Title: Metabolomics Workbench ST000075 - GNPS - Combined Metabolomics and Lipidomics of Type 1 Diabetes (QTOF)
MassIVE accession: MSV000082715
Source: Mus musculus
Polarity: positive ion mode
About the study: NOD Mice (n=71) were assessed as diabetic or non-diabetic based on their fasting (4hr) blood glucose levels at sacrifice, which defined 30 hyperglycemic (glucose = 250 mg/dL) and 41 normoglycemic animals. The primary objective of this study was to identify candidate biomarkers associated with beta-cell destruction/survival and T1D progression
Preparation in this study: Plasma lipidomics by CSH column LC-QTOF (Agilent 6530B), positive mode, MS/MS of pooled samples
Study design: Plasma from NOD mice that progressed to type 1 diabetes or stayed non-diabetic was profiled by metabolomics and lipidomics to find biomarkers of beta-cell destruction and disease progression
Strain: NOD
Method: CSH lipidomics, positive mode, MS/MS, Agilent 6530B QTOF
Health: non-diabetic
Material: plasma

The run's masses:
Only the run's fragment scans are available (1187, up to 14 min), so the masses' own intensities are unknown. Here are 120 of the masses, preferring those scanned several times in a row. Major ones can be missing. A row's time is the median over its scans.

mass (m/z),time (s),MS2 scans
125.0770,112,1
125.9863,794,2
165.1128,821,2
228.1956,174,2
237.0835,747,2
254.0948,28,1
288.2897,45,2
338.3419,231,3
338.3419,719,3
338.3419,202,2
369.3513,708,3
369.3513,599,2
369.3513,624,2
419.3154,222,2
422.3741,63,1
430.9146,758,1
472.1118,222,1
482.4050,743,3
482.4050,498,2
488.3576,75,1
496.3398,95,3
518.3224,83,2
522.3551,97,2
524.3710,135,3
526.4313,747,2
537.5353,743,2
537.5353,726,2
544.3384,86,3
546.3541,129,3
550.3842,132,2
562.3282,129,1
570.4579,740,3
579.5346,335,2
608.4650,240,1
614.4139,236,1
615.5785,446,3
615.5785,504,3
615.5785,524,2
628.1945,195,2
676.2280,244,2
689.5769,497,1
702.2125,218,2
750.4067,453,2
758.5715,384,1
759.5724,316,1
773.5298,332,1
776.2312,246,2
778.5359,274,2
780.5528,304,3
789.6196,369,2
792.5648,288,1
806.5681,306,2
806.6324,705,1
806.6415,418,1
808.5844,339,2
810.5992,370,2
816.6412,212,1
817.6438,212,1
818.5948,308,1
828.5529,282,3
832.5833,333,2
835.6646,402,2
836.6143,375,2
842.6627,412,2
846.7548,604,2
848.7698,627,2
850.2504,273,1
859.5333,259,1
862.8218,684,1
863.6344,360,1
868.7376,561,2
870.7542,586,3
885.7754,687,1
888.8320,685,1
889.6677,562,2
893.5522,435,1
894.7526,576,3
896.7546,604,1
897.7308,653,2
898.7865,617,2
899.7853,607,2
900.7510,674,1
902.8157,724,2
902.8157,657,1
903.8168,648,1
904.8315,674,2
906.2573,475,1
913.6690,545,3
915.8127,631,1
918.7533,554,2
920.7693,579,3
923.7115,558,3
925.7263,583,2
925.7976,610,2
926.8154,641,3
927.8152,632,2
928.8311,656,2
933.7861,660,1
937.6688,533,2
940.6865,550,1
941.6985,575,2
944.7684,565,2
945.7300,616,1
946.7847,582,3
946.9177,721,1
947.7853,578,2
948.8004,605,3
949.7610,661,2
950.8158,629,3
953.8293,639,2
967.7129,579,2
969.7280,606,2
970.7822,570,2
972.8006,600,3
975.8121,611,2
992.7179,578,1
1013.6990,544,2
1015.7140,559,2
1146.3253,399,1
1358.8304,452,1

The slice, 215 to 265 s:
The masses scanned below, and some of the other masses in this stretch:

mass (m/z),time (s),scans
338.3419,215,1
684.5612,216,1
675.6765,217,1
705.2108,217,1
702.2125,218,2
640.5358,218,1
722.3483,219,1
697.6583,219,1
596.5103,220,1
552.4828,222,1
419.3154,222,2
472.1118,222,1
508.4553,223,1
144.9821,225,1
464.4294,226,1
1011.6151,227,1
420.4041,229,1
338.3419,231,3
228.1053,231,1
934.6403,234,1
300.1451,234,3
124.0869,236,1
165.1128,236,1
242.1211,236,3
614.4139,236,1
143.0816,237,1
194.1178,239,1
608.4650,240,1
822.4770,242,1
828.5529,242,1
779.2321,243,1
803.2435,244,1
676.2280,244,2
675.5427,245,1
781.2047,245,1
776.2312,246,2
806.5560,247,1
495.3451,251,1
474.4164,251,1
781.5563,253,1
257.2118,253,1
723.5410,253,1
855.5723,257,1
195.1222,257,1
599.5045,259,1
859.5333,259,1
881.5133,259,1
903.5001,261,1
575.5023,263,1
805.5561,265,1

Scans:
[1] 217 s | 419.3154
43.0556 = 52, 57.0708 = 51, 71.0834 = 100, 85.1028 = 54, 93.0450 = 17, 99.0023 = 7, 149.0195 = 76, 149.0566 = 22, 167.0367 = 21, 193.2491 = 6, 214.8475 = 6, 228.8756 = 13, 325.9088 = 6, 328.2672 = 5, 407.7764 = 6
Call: Ion formula C26H43O4+; adduct and structure open. This scan alone may not settle the call. Some main peaks are unassigned, so the spectrum may be mixed.

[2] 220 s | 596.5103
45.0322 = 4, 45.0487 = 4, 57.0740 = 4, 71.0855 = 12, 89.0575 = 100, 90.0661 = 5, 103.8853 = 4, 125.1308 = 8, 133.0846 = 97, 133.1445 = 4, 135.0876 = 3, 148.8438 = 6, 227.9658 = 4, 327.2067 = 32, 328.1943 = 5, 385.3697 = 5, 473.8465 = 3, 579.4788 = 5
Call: Ion formula probably C32H70NO8+.

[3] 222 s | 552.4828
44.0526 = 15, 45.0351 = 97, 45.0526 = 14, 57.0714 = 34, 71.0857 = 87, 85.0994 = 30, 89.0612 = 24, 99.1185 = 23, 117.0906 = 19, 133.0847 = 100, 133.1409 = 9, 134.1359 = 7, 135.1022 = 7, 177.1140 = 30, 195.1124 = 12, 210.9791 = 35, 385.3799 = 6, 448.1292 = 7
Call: Ion formula probably C30H66NO7+. Some main peaks are unassigned, so the spectrum may be mixed.

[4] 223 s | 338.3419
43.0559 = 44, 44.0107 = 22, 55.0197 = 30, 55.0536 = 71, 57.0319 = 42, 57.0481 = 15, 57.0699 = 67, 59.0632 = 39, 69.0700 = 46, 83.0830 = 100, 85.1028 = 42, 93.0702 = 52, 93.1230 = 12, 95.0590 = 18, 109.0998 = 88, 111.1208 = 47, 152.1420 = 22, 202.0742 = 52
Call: Ion formula probably C22H44NO+. Some main peaks are unassigned, so the spectrum may be mixed.

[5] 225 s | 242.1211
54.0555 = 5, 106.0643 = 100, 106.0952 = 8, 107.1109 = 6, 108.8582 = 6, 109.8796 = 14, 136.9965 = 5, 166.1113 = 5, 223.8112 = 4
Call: Ion C12H20NO2S+, likely [M+H]+ of C12H19NO2S; structure open. (p = 0.74).
Annotated peaks: 106.0643: C7H8N+
Ranked candidates for C12H19NO2S [M+H]+: CCCCCC(=O)OCCc1scnc1C (0.11); not listed (0.89)

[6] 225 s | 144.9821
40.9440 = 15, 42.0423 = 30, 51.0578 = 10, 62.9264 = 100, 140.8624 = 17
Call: Ion formula probably C2H7ClO3P+. Some main peaks are unassigned, so the spectrum may be mixed.

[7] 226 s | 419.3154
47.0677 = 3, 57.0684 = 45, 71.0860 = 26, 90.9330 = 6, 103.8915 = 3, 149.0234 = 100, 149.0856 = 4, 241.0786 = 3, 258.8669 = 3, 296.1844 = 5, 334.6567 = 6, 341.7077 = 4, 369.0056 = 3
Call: Ion C26H43O4+, likely [M+H]+ of C26H42O4; structure open. (p = 0.90). Class: Benzene and substituted derivatives. This scan alone may not settle the call.
Annotated peaks: 149.0234: C8H5O3+; 71.0860: C5H11+
Ranked candidates for C26H42O4 [M+H]+: Bis(3,5,5-trimethylhexyl) phthalate, CC(CCOC(=O)c1ccccc1C(=O)OCCC(C)CC(C)(C)C)CC(C)(C)C (0.20); Diisononyl phthalate, CC(C)CCCCCCOC(=O)c1ccccc1C(=O)OCCCCCCC(C)C (0.03); bis(4,5-dimethylheptyl) benzene-1,2-dicarboxylate, CCC(C)C(C)CCCOC(=O)c1ccccc1C(=O)OCCCC(C)C(C)CC (0.03); not listed (0.74)

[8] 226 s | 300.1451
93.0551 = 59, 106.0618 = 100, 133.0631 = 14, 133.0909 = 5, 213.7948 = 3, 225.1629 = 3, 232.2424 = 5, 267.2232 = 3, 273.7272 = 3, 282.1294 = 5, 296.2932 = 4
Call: Candidate ion formulas, none certain: C14H22NO6+ 0.29. Low-mass fragments fit 93.0551 C3H9O3+.

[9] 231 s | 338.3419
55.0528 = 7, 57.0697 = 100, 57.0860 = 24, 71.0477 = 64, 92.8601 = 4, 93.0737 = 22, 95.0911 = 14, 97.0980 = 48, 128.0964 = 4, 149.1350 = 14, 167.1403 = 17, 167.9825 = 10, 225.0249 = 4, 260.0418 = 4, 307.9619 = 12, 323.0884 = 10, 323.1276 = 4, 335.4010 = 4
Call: Ion formula C22H44NO+; adduct and structure open.

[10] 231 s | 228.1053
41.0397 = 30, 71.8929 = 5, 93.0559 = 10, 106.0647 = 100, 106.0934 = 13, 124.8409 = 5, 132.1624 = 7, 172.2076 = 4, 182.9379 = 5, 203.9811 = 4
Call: Ion C11H18NO2S+, likely [M+H]+ of C11H17NO2S; structure open. (p = 0.74).
Annotated peaks: 106.0647: C7H8N+

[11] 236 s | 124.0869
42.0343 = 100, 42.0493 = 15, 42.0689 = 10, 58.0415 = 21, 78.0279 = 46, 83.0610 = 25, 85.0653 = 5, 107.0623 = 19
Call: Ion formula probably C6H10N3+. The call may need more than this one scan. (p = 0.84).
Annotated peaks: 83.0610: C4H7N2+; 42.0343: C2H4N+
Ranked candidates for C6H9N3 [M+H]+: 2,4,6-trimethyl-1,3,5-triazine, Cc1nc(C)nc(C)n1 (0.18); not listed (0.82)

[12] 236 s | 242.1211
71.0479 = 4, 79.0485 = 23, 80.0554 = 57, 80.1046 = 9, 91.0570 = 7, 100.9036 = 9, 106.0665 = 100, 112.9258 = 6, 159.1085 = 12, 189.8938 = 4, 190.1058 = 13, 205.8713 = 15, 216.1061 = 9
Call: Ion formula probably C12H20NO2S+. This scan alone may not settle the call.

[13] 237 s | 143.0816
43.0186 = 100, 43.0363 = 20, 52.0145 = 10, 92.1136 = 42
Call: Ion C6H11N2O2+, likely [M+H]+ of C6H10N2O2; structure open. (p = 0.78).
Annotated peaks: 43.0186: C2H3O+

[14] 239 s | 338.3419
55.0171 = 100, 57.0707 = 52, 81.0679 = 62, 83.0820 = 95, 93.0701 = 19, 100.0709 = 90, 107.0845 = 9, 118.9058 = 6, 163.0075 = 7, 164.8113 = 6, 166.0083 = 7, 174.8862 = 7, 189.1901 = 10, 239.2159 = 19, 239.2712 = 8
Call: Ion formula C22H44NO+; adduct and structure open. This scan alone may not settle the call. Some main peaks are unassigned, so the spectrum may be mixed.

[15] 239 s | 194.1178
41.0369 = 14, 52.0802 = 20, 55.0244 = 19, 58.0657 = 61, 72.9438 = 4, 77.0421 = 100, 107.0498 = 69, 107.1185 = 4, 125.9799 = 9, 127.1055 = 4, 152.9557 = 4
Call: Ion formula probably C11H16NO2+. This scan alone may not settle the call. Some main peaks are unassigned, so the spectrum may be mixed.

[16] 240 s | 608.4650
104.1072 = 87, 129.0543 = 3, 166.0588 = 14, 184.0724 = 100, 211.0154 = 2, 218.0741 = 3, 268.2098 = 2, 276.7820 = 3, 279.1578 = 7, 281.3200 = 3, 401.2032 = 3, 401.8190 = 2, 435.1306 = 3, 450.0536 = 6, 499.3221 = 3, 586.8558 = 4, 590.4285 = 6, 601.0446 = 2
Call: Lipid: LPC 24:0 (C32H66NO7P, [M+H]+). The spectrum gives chain length, not branching or attachment site.
Annotated peaks: 279.1578: C16H23O4+; 184.0724: C5H15NO4P+; 104.1072: C5H14NO+

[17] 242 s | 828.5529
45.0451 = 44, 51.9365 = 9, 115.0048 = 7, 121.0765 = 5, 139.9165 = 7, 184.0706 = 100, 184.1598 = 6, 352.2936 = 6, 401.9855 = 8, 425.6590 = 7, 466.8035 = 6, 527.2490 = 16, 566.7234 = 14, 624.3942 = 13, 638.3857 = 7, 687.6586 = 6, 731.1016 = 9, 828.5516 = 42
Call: Ion formula probably C48H79NO8P+.

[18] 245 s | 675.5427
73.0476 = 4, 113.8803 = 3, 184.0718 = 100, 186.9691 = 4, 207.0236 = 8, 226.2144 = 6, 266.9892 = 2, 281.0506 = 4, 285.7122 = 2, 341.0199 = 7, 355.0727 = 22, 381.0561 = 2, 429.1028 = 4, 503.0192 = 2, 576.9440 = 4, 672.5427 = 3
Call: Level 3: SM 32:1;O2 | C37H75N2O6P | [M+H]+.

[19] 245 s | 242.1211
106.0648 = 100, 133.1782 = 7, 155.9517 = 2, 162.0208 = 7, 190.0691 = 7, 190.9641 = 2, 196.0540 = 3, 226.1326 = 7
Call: Ion C12H20NO2S+, likely [M+H]+ of C12H19NO2S; structure open. (p = 0.75). Class: Benzene and substituted derivatives.
Annotated peaks: 190.0691: C11H12NS+; 106.0648: C7H8N+

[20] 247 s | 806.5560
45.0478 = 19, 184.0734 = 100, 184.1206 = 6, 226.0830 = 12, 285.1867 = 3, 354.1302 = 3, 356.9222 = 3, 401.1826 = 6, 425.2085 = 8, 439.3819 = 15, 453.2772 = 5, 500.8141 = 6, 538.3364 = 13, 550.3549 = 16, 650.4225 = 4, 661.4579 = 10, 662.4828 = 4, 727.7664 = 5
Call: Ion formula probably C42H81NO11P+. This scan alone may not settle the call. (p = 0.78).
Annotated peaks: 661.4579: C39H66O6P+; 439.3819: C30H49NO+•; 226.0830: C7H17NO5P+; 184.0734: C5H15NO4P+

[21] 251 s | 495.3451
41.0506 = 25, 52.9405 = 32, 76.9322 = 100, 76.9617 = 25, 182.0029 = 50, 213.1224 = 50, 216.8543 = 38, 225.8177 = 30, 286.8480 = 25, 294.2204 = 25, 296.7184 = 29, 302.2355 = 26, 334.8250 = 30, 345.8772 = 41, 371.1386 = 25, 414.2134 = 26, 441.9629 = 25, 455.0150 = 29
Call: Ion formula probably C27H52KO5+. This ion alone may not settle the call. Some main peaks are unassigned, so the spectrum may be mixed.

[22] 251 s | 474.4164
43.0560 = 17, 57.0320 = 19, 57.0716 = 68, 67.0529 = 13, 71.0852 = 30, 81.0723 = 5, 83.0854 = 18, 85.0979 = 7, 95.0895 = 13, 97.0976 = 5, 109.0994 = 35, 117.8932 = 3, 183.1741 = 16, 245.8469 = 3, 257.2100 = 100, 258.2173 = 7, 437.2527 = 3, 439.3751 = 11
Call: Fragments are those of a diacylglycerol. Mass fits DG 12:0_12:0, C27H52O5, as [M+NH4]+.
Annotated peaks: 257.2100: C15H29O3+; 183.1741: C12H23O+; 83.0854: C6H11+; 71.0852: C5H11+

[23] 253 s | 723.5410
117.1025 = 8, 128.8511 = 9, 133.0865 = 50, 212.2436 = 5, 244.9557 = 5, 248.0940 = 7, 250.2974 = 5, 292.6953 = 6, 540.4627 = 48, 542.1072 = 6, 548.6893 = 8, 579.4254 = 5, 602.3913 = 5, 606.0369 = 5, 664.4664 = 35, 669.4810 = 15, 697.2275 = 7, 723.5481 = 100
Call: Neutral losses: C3H9N to 664.4664. Low-mass fragments fit 133.0865 C6H13O3+, 117.1025 C5H13N2O+.

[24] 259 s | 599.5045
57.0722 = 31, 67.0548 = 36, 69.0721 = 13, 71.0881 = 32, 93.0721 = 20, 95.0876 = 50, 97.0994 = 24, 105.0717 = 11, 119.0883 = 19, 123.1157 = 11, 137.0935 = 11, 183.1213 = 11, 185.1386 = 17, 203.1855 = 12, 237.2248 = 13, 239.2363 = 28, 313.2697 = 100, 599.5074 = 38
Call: Ion formula probably C39H67O4+. Some main peaks are unassigned, so the spectrum may be mixed.

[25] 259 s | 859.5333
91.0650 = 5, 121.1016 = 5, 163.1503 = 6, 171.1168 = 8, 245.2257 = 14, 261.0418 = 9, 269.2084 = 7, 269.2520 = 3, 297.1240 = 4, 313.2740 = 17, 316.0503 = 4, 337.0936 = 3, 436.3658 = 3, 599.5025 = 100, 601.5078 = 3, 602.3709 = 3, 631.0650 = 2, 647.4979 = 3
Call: Ion C45H80O13P+, likely [M+H]+ of C45H79O13P; structure open. (p = 0.83). Class: Glycerophospholipids.
Annotated peaks: 599.5025: C39H67O4+; 313.2740: C19H37O3+; 245.2257: C18H29+; 171.1168: C13H15+; 121.1016: C9H13+

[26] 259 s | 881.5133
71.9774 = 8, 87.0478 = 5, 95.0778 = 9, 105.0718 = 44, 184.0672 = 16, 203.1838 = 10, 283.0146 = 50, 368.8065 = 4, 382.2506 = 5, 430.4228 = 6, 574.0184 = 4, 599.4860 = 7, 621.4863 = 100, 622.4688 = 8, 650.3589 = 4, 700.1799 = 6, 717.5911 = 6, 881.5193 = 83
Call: Elutes with scan 25, and together they fit one molecule, C45H79O13P, as [M+H]+ there and [M+Na]+ here. That would make the ion C45H79NaO13P+.

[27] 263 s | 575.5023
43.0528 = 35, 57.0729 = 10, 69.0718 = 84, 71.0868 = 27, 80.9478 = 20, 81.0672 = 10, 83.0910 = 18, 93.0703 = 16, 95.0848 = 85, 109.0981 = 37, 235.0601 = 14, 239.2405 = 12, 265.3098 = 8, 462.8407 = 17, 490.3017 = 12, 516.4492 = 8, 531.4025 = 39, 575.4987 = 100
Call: Low-mass fragments fit 95.0848 C7H11+, 93.0703 C7H9+.

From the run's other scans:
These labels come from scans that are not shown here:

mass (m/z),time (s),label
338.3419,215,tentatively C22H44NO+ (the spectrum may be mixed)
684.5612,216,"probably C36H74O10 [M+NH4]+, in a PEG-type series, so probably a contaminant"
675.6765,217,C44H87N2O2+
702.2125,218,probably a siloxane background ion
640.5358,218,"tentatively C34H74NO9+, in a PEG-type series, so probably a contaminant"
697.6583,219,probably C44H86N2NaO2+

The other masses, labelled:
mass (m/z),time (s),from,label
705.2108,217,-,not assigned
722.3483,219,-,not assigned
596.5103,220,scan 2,"tentatively C32H70NO8+, in a PEG-type series, so probably a contaminant"
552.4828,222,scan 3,"tentatively C30H66NO7+ (the spectrum may be mixed), in a PEG-type series, so probably a contaminant"
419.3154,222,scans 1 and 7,probably C26H42O4 [M+H]+
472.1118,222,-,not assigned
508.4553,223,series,"likely an ethoxylated polymer, in a series 44.026 Da apart in neutral mass"
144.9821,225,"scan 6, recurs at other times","tentatively C2H7ClO3P+ (the spectrum may be mixed) (perhaps background, or a peak's tail)"
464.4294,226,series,"likely an ethoxylated polymer, in a series 44.026 Da apart in neutral mass"
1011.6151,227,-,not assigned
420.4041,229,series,"likely an ethoxylated polymer, in a series 44.026 Da apart in neutral mass"
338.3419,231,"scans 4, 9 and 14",tentatively C22H44NO+ (the spectrum may be mixed)
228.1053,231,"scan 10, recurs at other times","probably C11H17NO2S [M+H]+ (perhaps background, or a peak's tail)"
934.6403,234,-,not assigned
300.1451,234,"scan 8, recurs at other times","not assigned (perhaps background, or a peak's tail)"
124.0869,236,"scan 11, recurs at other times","tentatively C6H10N3+ (perhaps background, or a peak's tail)"
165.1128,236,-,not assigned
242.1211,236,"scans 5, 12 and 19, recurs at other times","probably C12H19NO2S [M+H]+ (perhaps background, or a peak's tail)"
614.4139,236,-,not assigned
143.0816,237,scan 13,probably C6H10N2O2 [M+H]+
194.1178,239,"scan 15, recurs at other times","tentatively C11H16NO2+ (the spectrum may be mixed) (perhaps background, or a peak's tail)"
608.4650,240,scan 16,"LPC 24:0, C32H66NO7P [M+H]+"
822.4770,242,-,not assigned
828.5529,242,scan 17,tentatively C48H79NO8P+
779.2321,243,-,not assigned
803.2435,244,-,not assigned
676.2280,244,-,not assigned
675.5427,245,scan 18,"SM 32:1;O2, C37H75N2O6P [M+H]+"
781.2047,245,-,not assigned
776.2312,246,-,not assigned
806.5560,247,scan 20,tentatively C42H81NO11P+
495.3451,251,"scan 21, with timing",probably [M+K]+ of the molecule that gives 474.4164 (DG 12:0_12:0)
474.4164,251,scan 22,"DG 12:0_12:0, C27H52O5 [M+NH4]+"
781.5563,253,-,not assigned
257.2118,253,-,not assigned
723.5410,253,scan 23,not assigned
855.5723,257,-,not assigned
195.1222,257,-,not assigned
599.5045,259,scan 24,tentatively C39H67O4+ (the spectrum may be mixed)
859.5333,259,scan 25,probably C45H79O13P [M+H]+
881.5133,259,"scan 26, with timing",probably [M+Na]+ of the molecule that gives 859.5333 (C45H79O13P)
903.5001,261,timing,probably [M+2Na-H]+ of the molecule that gives 859.5333 (C45H79O13P)
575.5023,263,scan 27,not assigned
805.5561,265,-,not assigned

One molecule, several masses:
- At 251 s, 2 masses probably come from one molecule, DG 12:0_12:0 (C27H52O5): 474.4164 [M+NH4]+ and 495.3451 [M+K]+.
- At 259 s, 3 masses probably come from one molecule, C45H79O13P: 859.5333 [M+H]+, 881.5133 [M+Na]+ and 903.5001 [M+2Na-H]+.